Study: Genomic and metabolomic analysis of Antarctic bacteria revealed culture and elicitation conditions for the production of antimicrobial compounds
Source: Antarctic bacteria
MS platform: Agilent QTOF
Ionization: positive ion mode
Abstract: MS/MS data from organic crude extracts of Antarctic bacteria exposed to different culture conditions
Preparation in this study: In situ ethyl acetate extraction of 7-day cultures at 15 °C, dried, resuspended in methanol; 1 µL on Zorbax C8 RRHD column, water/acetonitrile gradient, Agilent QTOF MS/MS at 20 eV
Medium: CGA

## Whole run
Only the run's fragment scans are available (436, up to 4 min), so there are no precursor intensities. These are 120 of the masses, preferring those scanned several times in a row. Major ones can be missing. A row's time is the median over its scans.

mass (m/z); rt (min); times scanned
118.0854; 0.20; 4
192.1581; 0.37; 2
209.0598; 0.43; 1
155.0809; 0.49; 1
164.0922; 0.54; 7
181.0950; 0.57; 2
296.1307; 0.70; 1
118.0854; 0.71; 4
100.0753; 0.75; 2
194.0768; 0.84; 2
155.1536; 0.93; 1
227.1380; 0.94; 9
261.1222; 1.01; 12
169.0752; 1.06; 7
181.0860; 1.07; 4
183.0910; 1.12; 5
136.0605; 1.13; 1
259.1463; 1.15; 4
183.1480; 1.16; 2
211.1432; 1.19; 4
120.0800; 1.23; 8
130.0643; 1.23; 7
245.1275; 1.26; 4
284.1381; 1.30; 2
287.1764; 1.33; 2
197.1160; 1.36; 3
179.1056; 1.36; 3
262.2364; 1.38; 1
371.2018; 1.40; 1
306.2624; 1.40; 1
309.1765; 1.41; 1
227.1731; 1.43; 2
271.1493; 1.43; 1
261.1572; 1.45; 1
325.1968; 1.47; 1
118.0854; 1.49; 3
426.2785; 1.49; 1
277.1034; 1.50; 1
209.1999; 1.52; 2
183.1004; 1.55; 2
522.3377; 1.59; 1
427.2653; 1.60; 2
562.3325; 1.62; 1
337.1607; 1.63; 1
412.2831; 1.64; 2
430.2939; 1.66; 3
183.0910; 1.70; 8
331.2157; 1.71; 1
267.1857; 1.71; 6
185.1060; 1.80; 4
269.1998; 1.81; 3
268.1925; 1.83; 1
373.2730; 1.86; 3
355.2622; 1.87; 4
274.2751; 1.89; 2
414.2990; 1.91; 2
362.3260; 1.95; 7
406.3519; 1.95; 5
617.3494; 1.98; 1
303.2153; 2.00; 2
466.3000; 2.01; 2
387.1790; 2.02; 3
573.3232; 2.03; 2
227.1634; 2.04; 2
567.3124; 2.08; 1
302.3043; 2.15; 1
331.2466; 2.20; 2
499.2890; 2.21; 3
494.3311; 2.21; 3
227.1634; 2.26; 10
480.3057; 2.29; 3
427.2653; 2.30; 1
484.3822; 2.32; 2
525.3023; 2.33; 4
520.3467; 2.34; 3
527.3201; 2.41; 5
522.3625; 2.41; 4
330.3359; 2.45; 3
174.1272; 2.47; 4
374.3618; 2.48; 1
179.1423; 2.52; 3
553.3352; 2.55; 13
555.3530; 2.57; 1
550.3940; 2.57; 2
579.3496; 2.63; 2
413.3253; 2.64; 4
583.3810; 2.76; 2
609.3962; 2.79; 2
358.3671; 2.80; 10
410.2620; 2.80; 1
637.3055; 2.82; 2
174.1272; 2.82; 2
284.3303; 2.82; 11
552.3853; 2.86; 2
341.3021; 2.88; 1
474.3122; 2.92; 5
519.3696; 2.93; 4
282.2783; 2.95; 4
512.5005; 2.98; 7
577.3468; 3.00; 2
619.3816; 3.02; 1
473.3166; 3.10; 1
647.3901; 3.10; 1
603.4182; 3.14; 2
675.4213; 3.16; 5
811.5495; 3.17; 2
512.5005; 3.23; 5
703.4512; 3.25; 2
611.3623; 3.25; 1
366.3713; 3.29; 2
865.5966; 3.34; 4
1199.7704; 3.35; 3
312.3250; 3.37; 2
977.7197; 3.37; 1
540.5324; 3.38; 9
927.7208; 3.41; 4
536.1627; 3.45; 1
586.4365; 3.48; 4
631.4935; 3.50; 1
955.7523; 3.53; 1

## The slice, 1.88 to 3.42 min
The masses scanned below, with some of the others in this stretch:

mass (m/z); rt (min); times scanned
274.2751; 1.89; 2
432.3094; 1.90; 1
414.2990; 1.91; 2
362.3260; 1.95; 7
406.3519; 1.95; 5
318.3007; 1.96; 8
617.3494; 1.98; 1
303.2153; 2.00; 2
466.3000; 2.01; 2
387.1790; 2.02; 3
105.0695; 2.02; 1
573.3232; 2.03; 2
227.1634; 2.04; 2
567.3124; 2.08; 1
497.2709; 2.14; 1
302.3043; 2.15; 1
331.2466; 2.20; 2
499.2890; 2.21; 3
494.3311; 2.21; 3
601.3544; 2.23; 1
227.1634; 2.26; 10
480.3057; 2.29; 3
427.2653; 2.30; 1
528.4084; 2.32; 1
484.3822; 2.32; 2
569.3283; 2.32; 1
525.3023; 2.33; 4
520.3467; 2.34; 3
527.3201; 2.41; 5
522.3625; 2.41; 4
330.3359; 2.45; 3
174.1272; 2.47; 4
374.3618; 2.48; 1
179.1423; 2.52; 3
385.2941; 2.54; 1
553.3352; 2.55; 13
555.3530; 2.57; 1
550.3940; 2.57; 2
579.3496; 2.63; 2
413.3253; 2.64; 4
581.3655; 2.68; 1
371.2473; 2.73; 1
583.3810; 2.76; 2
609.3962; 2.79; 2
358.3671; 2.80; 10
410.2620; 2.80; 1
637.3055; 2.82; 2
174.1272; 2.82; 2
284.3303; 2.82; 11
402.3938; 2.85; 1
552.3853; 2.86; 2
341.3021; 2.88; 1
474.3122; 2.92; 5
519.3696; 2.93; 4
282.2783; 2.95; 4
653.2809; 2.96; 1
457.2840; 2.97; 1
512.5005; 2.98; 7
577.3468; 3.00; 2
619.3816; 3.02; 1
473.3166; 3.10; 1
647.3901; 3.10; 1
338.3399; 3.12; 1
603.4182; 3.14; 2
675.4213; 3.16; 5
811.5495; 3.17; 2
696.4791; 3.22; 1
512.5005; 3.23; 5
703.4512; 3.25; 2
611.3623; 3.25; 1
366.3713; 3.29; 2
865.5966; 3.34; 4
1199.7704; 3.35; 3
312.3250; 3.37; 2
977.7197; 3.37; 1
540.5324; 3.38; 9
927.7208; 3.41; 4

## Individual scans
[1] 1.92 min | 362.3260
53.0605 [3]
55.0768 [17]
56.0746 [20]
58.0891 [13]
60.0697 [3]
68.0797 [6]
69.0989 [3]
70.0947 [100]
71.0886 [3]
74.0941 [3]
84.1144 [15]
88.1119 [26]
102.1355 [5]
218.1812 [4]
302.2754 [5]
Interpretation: Best ion formula, uncertain: C20H44NO4+. This scan alone may not settle the call. Much of the strong signal is not assigned to this ion.

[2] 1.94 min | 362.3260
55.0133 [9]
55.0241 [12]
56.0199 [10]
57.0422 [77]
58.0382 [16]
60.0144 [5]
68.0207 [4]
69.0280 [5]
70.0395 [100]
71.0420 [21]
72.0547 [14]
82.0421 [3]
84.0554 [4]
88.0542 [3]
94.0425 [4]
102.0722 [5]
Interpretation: Composition C20H44NO4+; not identified further. This scan alone may not settle the call. Much of the strong signal is not assigned to this ion.

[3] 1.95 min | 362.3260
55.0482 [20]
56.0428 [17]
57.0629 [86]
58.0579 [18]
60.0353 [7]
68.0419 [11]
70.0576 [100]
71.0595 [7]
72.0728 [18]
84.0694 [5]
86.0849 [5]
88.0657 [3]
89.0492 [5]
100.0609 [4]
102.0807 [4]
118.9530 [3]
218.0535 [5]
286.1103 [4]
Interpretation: Best ion formula, uncertain: C20H44NO4+. This scan alone may not settle the call. Much of the strong signal is not assigned to this ion.

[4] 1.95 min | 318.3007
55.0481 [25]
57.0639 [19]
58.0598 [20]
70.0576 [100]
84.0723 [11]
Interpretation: Best ion formula, uncertain: C18H40NO3+. This scan alone may not settle the call. Much of the strong signal is not assigned to this ion.

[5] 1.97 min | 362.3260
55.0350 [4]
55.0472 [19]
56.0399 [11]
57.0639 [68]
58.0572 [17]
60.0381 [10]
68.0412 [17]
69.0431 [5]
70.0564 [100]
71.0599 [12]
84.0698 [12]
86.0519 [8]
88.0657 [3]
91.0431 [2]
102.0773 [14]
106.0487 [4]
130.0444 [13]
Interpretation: Best ion formula, uncertain: C20H44NO4+. This scan alone may not settle the call. Much of the strong signal is not assigned to this ion.

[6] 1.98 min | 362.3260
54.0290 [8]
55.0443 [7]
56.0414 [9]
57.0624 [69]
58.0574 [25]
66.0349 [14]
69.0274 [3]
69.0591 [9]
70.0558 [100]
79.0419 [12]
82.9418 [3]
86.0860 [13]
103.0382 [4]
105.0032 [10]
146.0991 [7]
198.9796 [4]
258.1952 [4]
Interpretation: Best ion formula, uncertain: C20H44NO4+. This scan alone may not settle the call. Much of the strong signal is not assigned to this ion.

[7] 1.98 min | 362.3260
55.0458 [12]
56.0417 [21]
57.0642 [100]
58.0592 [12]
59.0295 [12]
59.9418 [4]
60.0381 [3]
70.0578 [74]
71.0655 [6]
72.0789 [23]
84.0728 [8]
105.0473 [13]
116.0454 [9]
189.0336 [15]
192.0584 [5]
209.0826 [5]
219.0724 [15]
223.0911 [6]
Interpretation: Best ion formula, uncertain: C20H44NO4+. This scan alone may not settle the call. Much of the strong signal is not assigned to this ion.

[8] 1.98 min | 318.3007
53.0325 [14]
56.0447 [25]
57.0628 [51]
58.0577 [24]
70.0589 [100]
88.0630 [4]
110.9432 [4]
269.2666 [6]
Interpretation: Best ion formula, uncertain: C18H40NO3+. This scan alone may not settle the call. Much of the strong signal is not assigned to this ion.

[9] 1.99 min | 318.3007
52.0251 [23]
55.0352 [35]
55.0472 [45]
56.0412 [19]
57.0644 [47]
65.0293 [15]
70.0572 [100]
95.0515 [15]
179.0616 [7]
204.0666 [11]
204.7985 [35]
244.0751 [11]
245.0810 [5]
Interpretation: Best ion formula, uncertain: C18H40NO3+. This scan alone may not settle the call. Much of the strong signal is not assigned to this ion.

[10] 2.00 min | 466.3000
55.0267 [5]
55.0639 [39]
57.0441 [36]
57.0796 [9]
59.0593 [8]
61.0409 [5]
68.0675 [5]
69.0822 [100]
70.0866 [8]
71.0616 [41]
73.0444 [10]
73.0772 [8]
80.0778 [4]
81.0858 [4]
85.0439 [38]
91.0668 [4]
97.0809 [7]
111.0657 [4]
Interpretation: By mass alone: 73.0772 C3H9N2+, 71.0616 C3H7N2+, 59.0593 C2H7N2+, 57.0441 C2H5N2+.

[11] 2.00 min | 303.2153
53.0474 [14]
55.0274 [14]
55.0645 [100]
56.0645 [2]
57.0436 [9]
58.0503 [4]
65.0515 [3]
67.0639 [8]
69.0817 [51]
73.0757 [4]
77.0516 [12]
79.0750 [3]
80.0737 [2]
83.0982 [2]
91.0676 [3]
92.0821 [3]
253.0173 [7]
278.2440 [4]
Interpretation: By mass alone: 57.0436 C2H5N2+, 55.0274 C2H3N2+.

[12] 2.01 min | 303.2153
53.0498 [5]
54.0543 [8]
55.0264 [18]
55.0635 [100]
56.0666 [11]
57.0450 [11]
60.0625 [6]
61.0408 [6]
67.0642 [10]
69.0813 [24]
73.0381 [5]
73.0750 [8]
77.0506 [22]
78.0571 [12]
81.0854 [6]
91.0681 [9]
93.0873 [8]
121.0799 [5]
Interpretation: By mass alone: 73.0750 C3H9N2+, 57.0450 C2H5N2+.

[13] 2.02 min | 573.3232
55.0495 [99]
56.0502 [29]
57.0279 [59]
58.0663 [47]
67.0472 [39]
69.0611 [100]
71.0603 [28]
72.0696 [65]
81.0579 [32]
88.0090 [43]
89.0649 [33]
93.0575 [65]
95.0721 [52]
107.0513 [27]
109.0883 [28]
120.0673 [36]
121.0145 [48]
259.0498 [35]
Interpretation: By mass alone: 71.0603 C3H7N2+, 58.0663 C3H8N+.

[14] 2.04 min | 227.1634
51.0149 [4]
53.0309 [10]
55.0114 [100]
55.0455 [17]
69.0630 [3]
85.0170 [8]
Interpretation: Composition C13H23O3+; not identified further. This scan alone may not settle the call. Much of the strong signal is not assigned to this ion.

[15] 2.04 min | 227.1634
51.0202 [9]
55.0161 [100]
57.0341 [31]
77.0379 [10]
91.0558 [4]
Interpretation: Fragments: 77.0379 C6H5+, 57.0341 C3H5O+, 55.0161 C3H3O+. Best ion formula, uncertain: C13H23O3+. Confidence 0.69.

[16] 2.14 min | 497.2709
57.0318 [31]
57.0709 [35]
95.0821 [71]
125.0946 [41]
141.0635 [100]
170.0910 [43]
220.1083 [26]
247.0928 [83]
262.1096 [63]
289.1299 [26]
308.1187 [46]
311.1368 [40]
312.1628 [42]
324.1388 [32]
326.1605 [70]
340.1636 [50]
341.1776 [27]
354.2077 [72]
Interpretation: By mass alone: 57.0709 C4H9+, 57.0318 C3H5O+.

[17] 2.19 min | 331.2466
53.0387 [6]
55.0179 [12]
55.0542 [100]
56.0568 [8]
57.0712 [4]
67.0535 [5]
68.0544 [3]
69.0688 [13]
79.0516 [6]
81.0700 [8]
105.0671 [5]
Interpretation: Ion C18H35O5+, likely [M+H]+ of C18H34O5; structure open. Confidence 0.85.
Ranked candidates for C18H34O5 [M+H]+: 0.10 9-(9-hydroxynonoxy)-9-oxononanoic acid, O=C(O)CCCCCCCC(=O)OCCCCCCCCCO; 0.06 9-(9-hydroxynonanoyloxy)nonanoic acid, O=C(O)CCCCCCCCOC(=O)CCCCCCCCO; 0.06 10-(8-hydroxyoctoxy)-10-oxodecanoic acid, O=C(O)CCCCCCCCC(=O)OCCCCCCCCO; 0.04 O=C(O)CCCCCCC(=O)OCCCCCCCCCCO (in silico); 0.74 none of these

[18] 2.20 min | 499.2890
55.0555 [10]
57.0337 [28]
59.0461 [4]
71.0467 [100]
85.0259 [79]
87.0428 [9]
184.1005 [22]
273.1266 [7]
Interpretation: Composition C24H44NaO9+; not identified further. Another ion of the same compound would help confirm this.

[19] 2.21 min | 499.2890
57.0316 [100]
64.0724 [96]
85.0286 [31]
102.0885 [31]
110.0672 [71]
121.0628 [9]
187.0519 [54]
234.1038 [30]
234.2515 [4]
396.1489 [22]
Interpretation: Composition C24H44NaO9+; not identified further. Another ion of the same compound would help confirm this.

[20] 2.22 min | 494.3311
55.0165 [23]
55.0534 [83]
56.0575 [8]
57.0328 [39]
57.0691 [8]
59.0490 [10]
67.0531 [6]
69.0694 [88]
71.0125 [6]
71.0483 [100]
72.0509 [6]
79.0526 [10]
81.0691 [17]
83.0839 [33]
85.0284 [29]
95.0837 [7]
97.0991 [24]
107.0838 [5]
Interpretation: Ion C24H48NO9+, likely [M+NH4]+ of C24H44O9; structure open. Confidence 0.98.

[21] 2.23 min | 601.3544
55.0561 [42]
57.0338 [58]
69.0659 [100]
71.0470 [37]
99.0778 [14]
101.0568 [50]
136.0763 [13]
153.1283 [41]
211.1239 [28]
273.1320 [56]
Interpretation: By mass alone: 153.1283 C10H17O+, 57.0338 C3H5O+.

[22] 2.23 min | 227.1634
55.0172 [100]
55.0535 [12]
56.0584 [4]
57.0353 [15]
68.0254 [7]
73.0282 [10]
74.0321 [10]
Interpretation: Ion C13H23O3+, likely [M+H]+ of C13H22O3; structure open. Confidence 0.91.
Ranked candidates for C13H22O3 [M+H]+: 0.12 8-ethenoxyoctyl prop-2-enoate, C=COCCCCCCCCOC(=O)C=C; 0.88 none of these

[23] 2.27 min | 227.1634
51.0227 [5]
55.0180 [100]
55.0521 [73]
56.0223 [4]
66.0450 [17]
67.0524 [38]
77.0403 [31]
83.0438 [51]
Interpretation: Composition C13H23O3+; not identified further. This scan alone may not settle the call. Much of the strong signal is not assigned to this ion.

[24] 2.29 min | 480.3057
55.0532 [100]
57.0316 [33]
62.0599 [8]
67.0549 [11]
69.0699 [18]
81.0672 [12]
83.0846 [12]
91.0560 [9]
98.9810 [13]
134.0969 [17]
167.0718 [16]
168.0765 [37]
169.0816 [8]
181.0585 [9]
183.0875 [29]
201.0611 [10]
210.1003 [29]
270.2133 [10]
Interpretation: Probably LPE 18:1, C23H46NO7P, as [M+H]+. This scan alone may not settle the call. Confidence 0.75.

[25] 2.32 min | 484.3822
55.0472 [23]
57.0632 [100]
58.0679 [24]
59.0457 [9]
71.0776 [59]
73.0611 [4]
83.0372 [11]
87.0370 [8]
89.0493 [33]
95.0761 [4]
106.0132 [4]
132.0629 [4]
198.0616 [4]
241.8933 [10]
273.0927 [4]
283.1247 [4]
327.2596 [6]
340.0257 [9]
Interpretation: Composition C24H54NO8+; not identified further. This scan alone may not settle the call. Much of the strong signal is not assigned to this ion.

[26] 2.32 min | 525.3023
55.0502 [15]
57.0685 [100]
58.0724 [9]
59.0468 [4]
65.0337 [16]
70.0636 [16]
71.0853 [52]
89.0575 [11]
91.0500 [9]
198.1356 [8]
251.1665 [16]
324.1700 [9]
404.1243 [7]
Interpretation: By mass alone: 71.0853 C5H11+, 70.0636 C4H8N+, 57.0685 C4H9+. Commonly read as 70.0636 (proline immonium), though other structures fit.

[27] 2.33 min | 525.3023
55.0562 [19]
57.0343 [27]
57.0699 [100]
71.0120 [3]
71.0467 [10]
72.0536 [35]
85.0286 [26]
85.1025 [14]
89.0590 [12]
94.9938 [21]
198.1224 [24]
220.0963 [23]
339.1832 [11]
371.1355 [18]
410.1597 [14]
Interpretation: By mass alone: 89.0590 C4H9O2+, 85.1025 C6H13+, 85.0286 C4H5O2+, 57.0699 C4H9+, 57.0343 C3H5O+.

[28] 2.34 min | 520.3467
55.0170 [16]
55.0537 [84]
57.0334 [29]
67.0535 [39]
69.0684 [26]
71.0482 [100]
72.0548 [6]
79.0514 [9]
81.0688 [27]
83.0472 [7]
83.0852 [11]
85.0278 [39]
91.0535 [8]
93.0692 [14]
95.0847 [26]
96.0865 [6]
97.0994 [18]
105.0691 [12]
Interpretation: By mass alone: 97.0994 C7H13+, 69.0684 C5H9+, 57.0334 C3H5O+, 55.0537 C4H7+, 55.0170 C3H3O+.

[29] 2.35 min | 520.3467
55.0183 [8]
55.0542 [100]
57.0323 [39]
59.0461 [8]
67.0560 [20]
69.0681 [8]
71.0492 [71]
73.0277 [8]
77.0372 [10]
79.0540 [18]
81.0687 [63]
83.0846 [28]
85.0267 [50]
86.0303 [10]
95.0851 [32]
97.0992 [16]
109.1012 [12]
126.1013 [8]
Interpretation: By mass alone: 109.1012 C8H13+, 83.0846 C6H11+, 79.0540 C6H7+, 57.0323 C3H5O+, 55.0542 C4H7+. Ranked ion formulas (unconfirmed): C26H50NO9+, score 0.47.

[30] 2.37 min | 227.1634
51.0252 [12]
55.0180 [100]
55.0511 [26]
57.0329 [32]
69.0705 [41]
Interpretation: Ion C13H23O3+, likely [M+H]+ of C13H22O3; structure open. Confidence 0.71.

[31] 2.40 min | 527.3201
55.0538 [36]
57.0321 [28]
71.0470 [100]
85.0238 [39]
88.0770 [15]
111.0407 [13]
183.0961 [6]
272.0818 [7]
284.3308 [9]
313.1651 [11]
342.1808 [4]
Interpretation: Composition C26H48NaO9+; not identified further. Another ion of the same compound would help confirm this.

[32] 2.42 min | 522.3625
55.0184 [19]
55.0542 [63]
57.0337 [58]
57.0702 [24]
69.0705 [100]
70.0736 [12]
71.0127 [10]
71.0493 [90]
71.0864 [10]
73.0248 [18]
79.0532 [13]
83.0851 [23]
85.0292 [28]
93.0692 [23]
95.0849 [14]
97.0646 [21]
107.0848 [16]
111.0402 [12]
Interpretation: Peaks explained: 71.0493 C4H7O+, 69.0705 C5H9+, 55.0542 C4H7+. Ion C26H52NO9+, likely [M+NH4]+ of C26H48O9; structure open. Confidence 0.98. Class: Fatty Acyls.

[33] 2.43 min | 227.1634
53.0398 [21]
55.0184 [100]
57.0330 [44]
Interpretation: Peaks explained: 57.0330 C3H5O+, 55.0184 C3H3O+. Ion C13H23O3+, likely [M+H]+ of C13H22O3; structure open. Confidence 0.75.

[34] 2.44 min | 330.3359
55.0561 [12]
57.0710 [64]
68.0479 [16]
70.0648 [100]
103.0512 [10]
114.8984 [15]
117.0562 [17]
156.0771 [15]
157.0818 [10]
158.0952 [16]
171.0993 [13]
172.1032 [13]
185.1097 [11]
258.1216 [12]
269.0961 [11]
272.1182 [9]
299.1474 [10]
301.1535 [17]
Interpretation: Composition C20H44NO2+; not identified further.

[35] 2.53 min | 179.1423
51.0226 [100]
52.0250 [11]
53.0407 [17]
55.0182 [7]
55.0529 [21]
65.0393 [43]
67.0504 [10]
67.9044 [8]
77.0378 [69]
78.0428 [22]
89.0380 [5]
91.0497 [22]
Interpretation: Assigned product ions: 77.0378 C6H5+, 51.0226 C4H3+. Ion C12H19O+, likely [M+H]+ of C12H18O; structure open. Confidence 0.94.
Ranked candidates for C12H18O [M+H]+: 0.21 Propofol, CC(C)c1cccc(C(C)C)c1O; 0.79 none of these

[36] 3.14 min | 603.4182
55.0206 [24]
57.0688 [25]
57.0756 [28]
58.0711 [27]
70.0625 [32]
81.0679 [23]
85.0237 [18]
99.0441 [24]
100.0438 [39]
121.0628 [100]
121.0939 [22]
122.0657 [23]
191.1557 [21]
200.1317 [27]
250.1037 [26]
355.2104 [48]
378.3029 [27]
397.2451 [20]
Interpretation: By mass alone: 57.0688 C4H9+.

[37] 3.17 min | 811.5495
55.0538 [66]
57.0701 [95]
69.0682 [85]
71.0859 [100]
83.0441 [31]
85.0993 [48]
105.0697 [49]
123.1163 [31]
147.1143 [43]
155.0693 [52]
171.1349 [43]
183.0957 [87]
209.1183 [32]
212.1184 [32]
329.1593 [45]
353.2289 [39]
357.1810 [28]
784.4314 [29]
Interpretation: By mass alone: 105.0697 C8H9+, 71.0859 C5H11+, 69.0682 C5H9+, 57.0701 C4H9+, 55.0538 C4H7+.

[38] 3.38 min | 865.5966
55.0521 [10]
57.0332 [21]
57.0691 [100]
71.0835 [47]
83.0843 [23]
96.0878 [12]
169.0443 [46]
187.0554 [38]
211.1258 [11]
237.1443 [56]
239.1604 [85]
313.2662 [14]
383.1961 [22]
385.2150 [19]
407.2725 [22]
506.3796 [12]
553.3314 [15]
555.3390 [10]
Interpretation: By mass alone: 83.0843 C6H11+, 57.0691 C4H9+, 57.0332 C3H5O+.

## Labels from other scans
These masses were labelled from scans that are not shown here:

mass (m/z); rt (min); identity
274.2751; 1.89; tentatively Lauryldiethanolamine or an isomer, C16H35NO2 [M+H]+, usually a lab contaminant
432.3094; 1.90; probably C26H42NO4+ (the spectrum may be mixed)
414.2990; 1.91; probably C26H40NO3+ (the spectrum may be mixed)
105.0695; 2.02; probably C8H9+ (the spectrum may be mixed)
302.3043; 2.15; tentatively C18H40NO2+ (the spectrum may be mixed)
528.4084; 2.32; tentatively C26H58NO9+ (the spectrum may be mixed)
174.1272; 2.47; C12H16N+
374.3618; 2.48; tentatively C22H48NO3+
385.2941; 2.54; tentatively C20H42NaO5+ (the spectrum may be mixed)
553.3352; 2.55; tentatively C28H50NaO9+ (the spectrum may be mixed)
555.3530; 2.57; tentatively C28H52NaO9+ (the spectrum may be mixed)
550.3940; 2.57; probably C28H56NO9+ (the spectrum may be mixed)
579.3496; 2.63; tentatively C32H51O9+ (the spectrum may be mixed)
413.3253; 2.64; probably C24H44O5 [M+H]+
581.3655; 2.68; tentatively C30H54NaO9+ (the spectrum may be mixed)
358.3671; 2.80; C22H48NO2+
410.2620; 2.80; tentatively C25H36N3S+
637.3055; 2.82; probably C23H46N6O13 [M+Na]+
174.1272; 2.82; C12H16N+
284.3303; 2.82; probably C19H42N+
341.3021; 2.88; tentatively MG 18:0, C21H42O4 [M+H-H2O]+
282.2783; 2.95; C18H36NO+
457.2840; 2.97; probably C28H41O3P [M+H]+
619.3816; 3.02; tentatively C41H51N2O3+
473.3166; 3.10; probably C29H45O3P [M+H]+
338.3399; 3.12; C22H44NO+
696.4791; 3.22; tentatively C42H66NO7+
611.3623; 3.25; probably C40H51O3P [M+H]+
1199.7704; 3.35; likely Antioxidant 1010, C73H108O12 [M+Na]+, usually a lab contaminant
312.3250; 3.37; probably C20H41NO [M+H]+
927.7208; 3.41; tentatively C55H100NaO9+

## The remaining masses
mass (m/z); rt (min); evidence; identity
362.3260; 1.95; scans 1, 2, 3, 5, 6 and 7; tentatively C20H44NO4+ (the spectrum may be mixed)
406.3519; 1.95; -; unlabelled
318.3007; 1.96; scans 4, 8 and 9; tentatively C18H40NO3+ (the spectrum may be mixed)
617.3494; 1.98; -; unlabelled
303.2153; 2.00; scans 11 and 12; unlabelled
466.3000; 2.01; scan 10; unlabelled
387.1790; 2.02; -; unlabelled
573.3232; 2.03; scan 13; unlabelled
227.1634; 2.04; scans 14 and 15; probably C13H23O3+ (the spectrum may be mixed)
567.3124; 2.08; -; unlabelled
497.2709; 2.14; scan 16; unlabelled
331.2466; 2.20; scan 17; probably C18H34O5 [M+H]+
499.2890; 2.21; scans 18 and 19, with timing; probably [M+Na]+ of the molecule that gives 494.3311 (C24H44O9)
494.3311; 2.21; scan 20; probably C24H44O9 [M+NH4]+
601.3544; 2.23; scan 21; unlabelled
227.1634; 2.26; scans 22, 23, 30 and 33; probably C13H22O3 [M+H]+
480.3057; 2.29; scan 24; likely LPE 18:1, C23H46NO7P [M+H]+
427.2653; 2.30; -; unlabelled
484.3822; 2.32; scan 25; probably C24H54NO8+ (the spectrum may be mixed)
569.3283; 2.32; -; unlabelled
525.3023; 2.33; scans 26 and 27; unlabelled
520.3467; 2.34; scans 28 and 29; unlabelled
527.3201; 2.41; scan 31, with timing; probably [M+Na]+ of the molecule that gives 522.3625 (C26H48O9)
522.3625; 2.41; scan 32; probably C26H48O9 [M+NH4]+
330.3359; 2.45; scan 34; probably C20H44NO2+
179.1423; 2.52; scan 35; probably C12H18O [M+H]+
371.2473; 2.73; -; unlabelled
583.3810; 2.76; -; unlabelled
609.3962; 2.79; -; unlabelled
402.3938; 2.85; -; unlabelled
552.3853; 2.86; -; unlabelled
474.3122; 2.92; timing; probably [M+NH4]+ of the molecule that gives 457.2840 (C28H41O3P)
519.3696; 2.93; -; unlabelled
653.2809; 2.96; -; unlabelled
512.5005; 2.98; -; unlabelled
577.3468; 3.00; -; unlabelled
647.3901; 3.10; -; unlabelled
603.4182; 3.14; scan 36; unlabelled
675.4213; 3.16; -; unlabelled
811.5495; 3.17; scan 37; unlabelled
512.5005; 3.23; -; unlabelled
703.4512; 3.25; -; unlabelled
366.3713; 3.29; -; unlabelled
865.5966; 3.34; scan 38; unlabelled
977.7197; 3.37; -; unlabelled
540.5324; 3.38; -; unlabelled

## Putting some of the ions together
- At 2.21 min, 2 masses probably come from one molecule, C24H44O9: 494.3311 [M+NH4]+ and 499.2890 [M+Na]+.
- At 2.41 min, 2 masses probably come from one molecule, C26H48O9: 522.3625 [M+NH4]+ and 527.3201 [M+Na]+.
- At 2.97 min, 2 masses probably come from one molecule, C28H41O3P: 457.2840 [M+H]+ and 474.3122 [M+NH4]+.